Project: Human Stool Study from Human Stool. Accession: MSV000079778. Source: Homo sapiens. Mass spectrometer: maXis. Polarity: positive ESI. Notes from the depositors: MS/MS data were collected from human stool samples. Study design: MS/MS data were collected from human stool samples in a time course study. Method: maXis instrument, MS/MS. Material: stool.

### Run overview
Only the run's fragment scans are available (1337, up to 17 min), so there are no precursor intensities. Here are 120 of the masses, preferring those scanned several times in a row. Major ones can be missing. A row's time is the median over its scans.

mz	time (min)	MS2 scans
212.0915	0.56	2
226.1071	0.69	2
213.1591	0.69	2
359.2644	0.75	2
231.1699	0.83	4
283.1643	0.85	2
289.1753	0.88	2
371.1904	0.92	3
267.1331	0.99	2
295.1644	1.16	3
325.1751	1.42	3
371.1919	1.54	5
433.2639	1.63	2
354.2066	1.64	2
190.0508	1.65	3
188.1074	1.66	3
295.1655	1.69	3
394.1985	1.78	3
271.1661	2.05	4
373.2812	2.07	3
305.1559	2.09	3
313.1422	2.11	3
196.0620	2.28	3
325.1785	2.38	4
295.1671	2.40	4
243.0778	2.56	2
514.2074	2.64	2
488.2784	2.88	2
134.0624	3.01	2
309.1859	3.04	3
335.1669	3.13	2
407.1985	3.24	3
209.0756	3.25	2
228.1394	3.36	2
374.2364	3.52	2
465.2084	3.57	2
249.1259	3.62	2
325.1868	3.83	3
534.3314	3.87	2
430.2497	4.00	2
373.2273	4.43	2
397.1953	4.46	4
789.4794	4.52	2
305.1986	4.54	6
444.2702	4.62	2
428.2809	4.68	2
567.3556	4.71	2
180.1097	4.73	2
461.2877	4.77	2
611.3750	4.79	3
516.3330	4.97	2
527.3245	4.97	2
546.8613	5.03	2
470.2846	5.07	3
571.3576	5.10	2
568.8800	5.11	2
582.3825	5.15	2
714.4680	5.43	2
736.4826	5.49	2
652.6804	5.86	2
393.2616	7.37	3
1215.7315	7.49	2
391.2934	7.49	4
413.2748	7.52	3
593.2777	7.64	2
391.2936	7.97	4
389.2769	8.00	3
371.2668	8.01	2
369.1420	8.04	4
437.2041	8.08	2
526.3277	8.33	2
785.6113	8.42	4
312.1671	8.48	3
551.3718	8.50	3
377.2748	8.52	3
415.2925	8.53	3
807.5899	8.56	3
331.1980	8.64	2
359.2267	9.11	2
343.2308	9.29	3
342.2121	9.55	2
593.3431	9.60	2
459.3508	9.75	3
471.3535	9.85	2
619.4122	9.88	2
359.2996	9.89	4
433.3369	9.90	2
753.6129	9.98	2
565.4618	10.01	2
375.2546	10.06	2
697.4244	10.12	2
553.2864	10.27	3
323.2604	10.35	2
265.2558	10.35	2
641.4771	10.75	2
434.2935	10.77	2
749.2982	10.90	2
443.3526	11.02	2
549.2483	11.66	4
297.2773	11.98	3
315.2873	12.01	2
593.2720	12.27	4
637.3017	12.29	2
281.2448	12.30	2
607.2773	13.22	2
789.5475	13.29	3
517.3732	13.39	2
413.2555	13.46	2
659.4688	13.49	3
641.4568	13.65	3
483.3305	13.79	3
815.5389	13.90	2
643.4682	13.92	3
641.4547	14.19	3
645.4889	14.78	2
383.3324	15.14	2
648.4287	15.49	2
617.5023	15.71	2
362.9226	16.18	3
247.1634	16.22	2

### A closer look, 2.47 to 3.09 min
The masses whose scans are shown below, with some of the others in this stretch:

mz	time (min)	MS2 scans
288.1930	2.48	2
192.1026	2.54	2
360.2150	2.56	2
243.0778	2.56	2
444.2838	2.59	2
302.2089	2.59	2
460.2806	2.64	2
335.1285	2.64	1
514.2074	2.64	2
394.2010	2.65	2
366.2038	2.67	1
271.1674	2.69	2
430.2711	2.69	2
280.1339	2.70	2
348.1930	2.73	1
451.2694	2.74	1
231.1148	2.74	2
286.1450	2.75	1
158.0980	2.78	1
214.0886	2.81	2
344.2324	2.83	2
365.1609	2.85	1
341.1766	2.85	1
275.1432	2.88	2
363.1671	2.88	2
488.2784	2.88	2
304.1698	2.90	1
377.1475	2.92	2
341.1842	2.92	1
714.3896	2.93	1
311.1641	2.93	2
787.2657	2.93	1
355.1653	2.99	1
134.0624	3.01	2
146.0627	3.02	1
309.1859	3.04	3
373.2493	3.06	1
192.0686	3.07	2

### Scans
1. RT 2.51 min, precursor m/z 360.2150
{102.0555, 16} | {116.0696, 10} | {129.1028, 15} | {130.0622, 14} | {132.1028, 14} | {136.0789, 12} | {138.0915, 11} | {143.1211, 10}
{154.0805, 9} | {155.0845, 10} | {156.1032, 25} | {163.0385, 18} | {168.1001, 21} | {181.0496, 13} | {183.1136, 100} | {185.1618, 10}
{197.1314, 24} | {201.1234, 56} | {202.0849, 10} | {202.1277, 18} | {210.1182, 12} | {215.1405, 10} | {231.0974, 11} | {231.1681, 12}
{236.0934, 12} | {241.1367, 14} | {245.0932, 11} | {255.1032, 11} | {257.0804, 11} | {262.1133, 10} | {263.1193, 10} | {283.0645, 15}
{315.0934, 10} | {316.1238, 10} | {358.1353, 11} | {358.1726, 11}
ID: By mass alone: 116.0696 C5H10NO2+, 102.0555 C4H8NO2+. No confident formula. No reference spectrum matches.

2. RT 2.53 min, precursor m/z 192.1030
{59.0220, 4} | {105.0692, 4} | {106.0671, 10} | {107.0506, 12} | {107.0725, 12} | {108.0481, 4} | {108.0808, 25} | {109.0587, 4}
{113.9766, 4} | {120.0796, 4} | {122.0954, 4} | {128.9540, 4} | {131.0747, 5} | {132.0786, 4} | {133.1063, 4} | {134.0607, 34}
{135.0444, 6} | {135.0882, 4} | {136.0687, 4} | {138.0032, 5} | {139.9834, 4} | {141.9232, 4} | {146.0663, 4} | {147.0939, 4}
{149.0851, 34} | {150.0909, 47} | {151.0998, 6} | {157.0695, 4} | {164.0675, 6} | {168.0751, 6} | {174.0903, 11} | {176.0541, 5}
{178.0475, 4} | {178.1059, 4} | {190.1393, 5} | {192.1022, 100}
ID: The ion is C11H14NO2+. Class: Pyridines and derivatives.
Peak formulas, by exact mass: 192.1022 = C11H14NO2+ precursor; 174.0903 = C11H12NO+; 150.0909 = C9H12NO+; 135.0444 = C8H7O2+; 134.0607 = C8H8NO+; 122.0954 = C8H12N+; 120.0796 = C8H10N+; 108.0808 = C7H10N+; 107.0506 = C7H7O+; 106.0671 = C7H8N+; 105.0692 = C8H9+

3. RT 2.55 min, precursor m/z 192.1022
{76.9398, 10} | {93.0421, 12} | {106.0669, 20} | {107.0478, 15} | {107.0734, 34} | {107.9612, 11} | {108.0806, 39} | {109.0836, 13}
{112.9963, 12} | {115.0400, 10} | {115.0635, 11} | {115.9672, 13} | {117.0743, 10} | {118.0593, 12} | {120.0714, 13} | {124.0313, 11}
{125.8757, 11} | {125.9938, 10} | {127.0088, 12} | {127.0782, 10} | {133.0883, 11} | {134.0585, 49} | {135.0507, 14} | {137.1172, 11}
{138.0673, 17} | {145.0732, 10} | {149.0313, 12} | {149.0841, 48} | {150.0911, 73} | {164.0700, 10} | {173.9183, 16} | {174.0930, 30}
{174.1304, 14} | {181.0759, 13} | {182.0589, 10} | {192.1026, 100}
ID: The ion is C11H14NO2+.
Peak formulas, by exact mass: 192.1026 = C11H14NO2+ precursor; 174.0930 = C11H12NO+; 164.0700 = C9H10NO2+; 150.0911 = C9H12NO+; 134.0585 = C8H8NO+; 108.0806 = C7H10N+; 107.0478 = C7H7O+; 106.0669 = C7H8N+

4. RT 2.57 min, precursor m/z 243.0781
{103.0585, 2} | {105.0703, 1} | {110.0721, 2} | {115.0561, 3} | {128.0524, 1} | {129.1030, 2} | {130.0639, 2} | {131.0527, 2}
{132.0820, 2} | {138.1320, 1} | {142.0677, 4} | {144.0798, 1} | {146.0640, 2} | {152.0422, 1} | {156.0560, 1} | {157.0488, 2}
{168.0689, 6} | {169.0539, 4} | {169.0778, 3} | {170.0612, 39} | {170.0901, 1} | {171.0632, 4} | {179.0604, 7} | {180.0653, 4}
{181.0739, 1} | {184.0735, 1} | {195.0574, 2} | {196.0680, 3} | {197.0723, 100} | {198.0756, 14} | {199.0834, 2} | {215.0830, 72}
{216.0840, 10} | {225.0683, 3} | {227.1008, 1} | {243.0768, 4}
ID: Probably not a sample metabolite as such: calcium adduct ion, CaC10H16N2ONa+.

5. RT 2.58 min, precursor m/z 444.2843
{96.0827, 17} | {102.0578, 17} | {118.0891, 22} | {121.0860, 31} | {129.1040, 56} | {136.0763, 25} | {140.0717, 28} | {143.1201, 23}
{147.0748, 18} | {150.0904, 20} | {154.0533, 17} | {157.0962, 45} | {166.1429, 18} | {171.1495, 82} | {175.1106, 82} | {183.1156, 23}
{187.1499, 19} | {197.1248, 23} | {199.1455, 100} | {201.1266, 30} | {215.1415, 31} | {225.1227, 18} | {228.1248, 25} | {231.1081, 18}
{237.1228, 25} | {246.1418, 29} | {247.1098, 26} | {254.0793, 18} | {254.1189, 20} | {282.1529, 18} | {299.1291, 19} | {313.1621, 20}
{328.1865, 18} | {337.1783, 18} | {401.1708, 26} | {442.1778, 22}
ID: By mass alone: 147.0748 C5H11N2O3+, 129.1040 C6H13N2O+, 96.0827 C6H10N+. No confident formula. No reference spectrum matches.

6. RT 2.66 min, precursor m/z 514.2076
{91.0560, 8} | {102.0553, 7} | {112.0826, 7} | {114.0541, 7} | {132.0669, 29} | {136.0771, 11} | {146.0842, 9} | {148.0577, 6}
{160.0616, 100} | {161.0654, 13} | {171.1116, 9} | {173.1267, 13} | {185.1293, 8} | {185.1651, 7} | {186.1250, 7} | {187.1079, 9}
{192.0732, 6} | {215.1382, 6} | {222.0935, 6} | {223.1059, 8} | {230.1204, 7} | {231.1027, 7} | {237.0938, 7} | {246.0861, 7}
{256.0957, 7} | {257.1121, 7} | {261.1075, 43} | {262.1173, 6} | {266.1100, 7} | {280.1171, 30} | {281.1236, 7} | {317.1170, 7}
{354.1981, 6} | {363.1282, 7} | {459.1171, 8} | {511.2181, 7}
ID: By mass alone: 102.0553 C4H8NO2+. No confident formula. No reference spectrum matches.

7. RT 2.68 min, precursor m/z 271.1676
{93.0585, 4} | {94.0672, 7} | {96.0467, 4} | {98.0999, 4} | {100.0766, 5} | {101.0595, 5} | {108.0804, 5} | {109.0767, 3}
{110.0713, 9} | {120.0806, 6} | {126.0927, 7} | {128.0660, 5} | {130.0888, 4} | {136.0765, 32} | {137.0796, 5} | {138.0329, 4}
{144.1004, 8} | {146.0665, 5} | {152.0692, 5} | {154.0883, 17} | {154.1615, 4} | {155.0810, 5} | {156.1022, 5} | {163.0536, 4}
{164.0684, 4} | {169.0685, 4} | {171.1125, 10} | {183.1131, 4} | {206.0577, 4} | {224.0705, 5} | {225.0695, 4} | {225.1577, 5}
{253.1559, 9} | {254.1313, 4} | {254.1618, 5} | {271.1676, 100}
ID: Precursor loses H2O to 253.1559. By mass alone: 109.0767 C6H9N2+. No confident formula. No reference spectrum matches.

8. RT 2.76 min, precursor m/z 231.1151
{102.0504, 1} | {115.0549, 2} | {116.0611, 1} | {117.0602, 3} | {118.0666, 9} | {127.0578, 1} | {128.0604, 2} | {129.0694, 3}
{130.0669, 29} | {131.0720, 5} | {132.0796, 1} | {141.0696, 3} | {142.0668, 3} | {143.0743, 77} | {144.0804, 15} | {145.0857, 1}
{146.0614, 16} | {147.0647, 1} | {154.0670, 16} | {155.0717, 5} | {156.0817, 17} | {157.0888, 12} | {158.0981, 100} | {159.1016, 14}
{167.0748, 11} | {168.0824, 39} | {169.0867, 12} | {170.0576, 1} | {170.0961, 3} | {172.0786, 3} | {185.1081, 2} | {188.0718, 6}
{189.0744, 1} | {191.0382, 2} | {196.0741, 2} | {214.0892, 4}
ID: [M+H]+ of C13H14N2O2, probably Tetrahydroharman-3-carboxylic acid, CC1NC(C(=O)O)Cc2c1[nH]c1ccccc21. Class: Harmala alkaloids.
Possible structures for C13H14N2O2 [M+H]+ (probability): 86% Tetrahydroharman-3-carboxylic acid, CC1NC(C(=O)O)Cc2c1[nH]c1ccccc21; 14% not listed
Peak formulas, by exact mass: 188.0718 = C11H10NO2+; 168.0824 = C12H10N+; 158.0981 = C11H12N+; 156.0817 = C11H10N+; 154.0670 = C11H8N+; 146.0614 = C9H8NO+; 130.0669 = C9H8N+ indolylmethyl (quinolinium); 118.0666 = C8H8N+

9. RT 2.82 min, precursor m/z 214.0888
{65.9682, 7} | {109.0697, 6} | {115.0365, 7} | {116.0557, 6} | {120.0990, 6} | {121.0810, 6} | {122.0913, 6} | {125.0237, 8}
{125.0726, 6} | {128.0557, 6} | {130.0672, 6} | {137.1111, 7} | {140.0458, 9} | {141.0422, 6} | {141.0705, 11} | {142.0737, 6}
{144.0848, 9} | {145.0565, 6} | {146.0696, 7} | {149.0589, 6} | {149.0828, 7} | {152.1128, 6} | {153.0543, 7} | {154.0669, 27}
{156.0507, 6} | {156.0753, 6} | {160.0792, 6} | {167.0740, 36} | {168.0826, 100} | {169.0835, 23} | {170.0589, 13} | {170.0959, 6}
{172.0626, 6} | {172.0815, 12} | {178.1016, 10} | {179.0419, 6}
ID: Comes out with scan 8, and together they fit one molecule, C13H14N2O2, as [M+H]+ there and [M+H-NH3]+ here. So this ion is probably C13H12NO2+.
Peak formulas, by exact mass: 170.0959 = C12H12N+; 170.0589 = C11H8NO+; 168.0826 = C12H10N+; 154.0669 = C11H8N+; 149.0589 = C9H9O2+; 141.0705 = C11H9+

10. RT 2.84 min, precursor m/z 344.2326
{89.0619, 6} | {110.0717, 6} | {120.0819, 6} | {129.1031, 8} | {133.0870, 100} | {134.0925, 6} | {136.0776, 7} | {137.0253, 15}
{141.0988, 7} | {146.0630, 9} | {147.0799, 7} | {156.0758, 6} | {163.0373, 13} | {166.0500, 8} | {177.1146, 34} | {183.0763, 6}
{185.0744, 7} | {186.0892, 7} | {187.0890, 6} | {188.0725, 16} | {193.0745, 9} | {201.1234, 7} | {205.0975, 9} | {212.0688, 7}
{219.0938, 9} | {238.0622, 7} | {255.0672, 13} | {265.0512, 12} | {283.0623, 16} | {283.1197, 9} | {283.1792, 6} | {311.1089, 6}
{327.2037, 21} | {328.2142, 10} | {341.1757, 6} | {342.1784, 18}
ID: Precursor loses NH3 to 327.2037. Formula candidates: C20H30N3O2+, score 0.75. If right, neutral C20H29N3O2, [M+H]+. Under C20H30N3O2+: fragments: 327.2037 C20H27N2O2+, 283.1792 C18H23N2O+, 205.0975 C11H13N2O2+, 188.0725 C11H10NO2+, 186.0892 C12H12NO+, 156.0758 C6H10N3O2+, 147.0799 C10H11O+, 136.0776 C8H10NO+, 129.1031 C6H13N2O+, 120.0819 C8H10N+, 110.0717 C5H8N3+. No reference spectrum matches.

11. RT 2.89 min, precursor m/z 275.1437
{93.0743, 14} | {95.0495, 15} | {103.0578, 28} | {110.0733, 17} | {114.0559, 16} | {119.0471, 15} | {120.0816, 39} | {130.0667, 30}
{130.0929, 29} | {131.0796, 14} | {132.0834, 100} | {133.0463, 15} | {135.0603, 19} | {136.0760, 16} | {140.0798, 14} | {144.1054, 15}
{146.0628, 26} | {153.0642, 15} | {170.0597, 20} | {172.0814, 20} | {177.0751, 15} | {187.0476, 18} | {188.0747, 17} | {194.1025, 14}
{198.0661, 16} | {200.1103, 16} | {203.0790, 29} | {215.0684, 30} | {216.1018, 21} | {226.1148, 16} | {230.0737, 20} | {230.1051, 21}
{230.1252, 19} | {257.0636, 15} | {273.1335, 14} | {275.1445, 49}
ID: Precursor loses C2H5NO2 to 200.1103. By mass alone: 114.0559 C5H8NO2+. No confident formula. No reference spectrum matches.

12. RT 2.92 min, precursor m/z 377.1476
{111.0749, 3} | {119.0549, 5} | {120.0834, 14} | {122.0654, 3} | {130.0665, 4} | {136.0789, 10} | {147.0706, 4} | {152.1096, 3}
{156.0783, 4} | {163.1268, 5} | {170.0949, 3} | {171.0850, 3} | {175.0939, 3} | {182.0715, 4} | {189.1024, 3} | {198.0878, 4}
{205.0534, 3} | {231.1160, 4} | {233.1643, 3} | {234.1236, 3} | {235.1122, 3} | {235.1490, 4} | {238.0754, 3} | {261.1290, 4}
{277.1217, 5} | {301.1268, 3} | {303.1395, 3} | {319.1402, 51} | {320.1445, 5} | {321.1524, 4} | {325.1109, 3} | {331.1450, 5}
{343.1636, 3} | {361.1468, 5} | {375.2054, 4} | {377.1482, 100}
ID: Precursor loses CH2O2 to 331.1450. Formula candidates: C14H25N4O6S+, score 0.12. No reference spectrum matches.

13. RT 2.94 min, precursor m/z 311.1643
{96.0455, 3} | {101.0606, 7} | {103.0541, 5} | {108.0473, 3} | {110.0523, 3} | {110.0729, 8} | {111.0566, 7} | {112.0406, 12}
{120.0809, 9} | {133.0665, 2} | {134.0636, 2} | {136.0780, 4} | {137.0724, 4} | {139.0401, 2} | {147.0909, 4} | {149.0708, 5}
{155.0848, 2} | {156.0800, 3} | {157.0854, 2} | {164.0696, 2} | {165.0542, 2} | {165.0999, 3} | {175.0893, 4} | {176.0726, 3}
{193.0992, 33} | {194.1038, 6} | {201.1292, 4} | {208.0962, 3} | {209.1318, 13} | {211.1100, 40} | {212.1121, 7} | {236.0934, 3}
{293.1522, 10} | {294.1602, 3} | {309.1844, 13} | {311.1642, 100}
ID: Precursor loses H2O to 293.1522. By mass alone: 112.0406 C5H6NO2+, 111.0566 C5H7N2O+. No confident formula. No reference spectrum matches.

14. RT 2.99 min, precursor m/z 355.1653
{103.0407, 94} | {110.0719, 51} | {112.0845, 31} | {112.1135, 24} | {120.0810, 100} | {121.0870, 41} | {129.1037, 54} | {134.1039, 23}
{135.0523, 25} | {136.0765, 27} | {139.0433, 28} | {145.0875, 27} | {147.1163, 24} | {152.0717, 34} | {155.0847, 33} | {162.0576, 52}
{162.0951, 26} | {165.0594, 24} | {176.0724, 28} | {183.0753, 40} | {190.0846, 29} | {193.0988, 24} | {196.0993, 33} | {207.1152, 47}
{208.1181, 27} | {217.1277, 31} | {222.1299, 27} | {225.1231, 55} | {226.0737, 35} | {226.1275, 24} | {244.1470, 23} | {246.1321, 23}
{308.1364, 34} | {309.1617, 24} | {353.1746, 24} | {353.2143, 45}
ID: Best ion formula, uncertain: C20H23N2O4+.
Possible structures (probability): 7% CC(=O)NC(Cc1ccccc1)C(=O)NC(Cc1ccccc1)C(=O)O as [M+H]+; 4% Medroxalol, CC(CCc1ccc2c(c1)OCO2)NCC(O)c1ccc(O)c(C(N)=O)c1 as [M+H-H2O]+; 89% not listed
Peak formulas, by exact mass: 309.1617 = C19H21N2O2+; 225.1231 = C11H17N2O3+; 222.1299 = C16H16N+; 193.0988 = C10H13N2O2+; 190.0846 = C11H12NO2+; 183.0753 = C8H11N2O3+; 176.0724 = C10H10NO2+; 155.0847 = C12H11+; 152.0717 = C8H10NO2+; 147.1163 = C11H15+; 145.0875 = C7H13O3+; 136.0765 = C8H10NO+; 129.1037 = C6H13N2O+; 120.0810 = C8H10N+; 112.1135 = C7H14N+; 103.0407 = C4H7O3+

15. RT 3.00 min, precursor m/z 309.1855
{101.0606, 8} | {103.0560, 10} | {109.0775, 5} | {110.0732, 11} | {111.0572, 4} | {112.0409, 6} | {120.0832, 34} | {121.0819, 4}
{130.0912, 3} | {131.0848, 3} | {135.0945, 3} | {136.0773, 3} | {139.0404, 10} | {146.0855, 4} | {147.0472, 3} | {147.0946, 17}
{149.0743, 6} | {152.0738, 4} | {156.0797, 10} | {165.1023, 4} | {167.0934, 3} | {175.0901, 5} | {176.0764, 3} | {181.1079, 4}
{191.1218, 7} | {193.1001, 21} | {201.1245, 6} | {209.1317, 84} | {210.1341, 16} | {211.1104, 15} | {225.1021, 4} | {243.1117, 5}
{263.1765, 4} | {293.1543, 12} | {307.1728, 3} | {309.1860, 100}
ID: By mass alone: 112.0409 C5H6NO2+, 111.0572 C5H7N2O+, 109.0775 C6H9N2+. Formula candidates: C13H29N2O4S+, score 0.42. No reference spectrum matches.

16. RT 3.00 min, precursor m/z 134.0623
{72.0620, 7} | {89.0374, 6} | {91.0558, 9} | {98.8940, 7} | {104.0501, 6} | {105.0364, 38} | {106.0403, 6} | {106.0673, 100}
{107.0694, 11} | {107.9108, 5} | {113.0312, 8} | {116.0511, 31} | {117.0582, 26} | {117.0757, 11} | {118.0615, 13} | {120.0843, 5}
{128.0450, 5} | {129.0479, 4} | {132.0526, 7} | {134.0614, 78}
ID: Precursor loses H2O to 116.0511, CO to 106.0673. Formula candidates: C5H12NOS+, score 0.11. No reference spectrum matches.

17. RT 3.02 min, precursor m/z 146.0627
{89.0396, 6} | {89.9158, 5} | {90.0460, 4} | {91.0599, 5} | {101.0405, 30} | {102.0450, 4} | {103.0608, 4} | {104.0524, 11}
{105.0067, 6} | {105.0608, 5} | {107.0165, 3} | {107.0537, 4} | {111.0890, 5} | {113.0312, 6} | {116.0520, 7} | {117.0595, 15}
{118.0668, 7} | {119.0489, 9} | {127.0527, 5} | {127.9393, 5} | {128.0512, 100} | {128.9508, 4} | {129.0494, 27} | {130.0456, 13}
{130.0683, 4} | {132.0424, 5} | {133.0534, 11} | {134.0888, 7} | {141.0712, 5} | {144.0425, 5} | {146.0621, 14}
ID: The ion is C6H12NOS+. Possibly formed in the source.
Peak formulas, by exact mass: 146.0621 = C6H12NOS+ precursor; 128.0512 = C6H10NS+; 118.0668 = C5H12NS+; 116.0520 = C5H10NS+; 107.0537 = C4H11OS+; 104.0524 = C4H10NS+; 101.0405 = C5H9S+

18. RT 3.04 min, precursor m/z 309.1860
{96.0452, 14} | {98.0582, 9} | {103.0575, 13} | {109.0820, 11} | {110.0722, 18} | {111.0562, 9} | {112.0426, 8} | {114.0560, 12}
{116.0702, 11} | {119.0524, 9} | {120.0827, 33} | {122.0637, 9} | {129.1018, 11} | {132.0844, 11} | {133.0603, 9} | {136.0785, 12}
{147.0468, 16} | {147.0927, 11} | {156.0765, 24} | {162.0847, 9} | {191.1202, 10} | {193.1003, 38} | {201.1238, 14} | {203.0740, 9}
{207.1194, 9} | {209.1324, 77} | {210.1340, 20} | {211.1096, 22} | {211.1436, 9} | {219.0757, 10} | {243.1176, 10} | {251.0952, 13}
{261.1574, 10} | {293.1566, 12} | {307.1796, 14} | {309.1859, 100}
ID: By mass alone: 116.0702 C5H10NO2+. No confident formula. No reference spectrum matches.

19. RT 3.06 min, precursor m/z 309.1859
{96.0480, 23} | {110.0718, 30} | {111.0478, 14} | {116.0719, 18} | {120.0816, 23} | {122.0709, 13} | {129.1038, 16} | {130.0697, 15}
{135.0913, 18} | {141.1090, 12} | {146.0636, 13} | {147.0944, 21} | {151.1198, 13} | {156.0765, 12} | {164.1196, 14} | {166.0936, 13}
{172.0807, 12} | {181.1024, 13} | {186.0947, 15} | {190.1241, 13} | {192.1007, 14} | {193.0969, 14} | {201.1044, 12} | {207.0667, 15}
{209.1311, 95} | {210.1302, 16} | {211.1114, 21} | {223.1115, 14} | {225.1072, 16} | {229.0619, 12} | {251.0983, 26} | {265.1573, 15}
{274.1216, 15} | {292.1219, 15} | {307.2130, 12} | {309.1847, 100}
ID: By mass alone: 129.1038 C6H13N2O+, 116.0719 C5H10NO2+. No confident formula. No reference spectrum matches.

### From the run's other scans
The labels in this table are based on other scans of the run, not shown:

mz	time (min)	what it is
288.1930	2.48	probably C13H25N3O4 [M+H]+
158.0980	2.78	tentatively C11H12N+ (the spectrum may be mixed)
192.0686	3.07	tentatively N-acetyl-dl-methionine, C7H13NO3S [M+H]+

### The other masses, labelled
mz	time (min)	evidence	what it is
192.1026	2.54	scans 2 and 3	C11H14NO2+
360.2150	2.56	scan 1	unknown
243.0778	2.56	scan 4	probably a calcium adduct ion
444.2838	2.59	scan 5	unknown
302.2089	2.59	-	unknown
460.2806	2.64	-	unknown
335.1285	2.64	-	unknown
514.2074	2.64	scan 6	unknown
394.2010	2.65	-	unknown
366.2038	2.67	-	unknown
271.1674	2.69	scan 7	unknown
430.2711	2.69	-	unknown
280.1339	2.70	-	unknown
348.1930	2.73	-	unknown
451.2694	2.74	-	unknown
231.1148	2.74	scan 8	likely Tetrahydroharman-3-carboxylic acid, C13H14N2O2 [M+H]+
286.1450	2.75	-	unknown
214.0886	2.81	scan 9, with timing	probably [M+H-NH3]+ of the molecule that gives 231.1148 (likely Tetrahydroharman-3-carboxylic acid)
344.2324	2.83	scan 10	unknown
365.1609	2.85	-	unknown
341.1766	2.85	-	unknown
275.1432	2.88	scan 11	unknown
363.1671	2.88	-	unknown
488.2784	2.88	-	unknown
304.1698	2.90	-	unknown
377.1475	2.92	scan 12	unknown
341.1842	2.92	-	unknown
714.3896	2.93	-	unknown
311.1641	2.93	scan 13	unknown
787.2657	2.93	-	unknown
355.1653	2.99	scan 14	tentatively C20H23N2O4+
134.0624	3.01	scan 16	unknown
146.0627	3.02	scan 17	probably C6H12NOS+
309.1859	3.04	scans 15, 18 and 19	unknown
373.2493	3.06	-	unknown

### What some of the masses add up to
- At 2.74 min, 2 masses probably come from one molecule, likely Tetrahydroharman-3-carboxylic acid (C13H14N2O2): 231.1148 [M+H]+ and 214.0886 [M+H-NH3]+.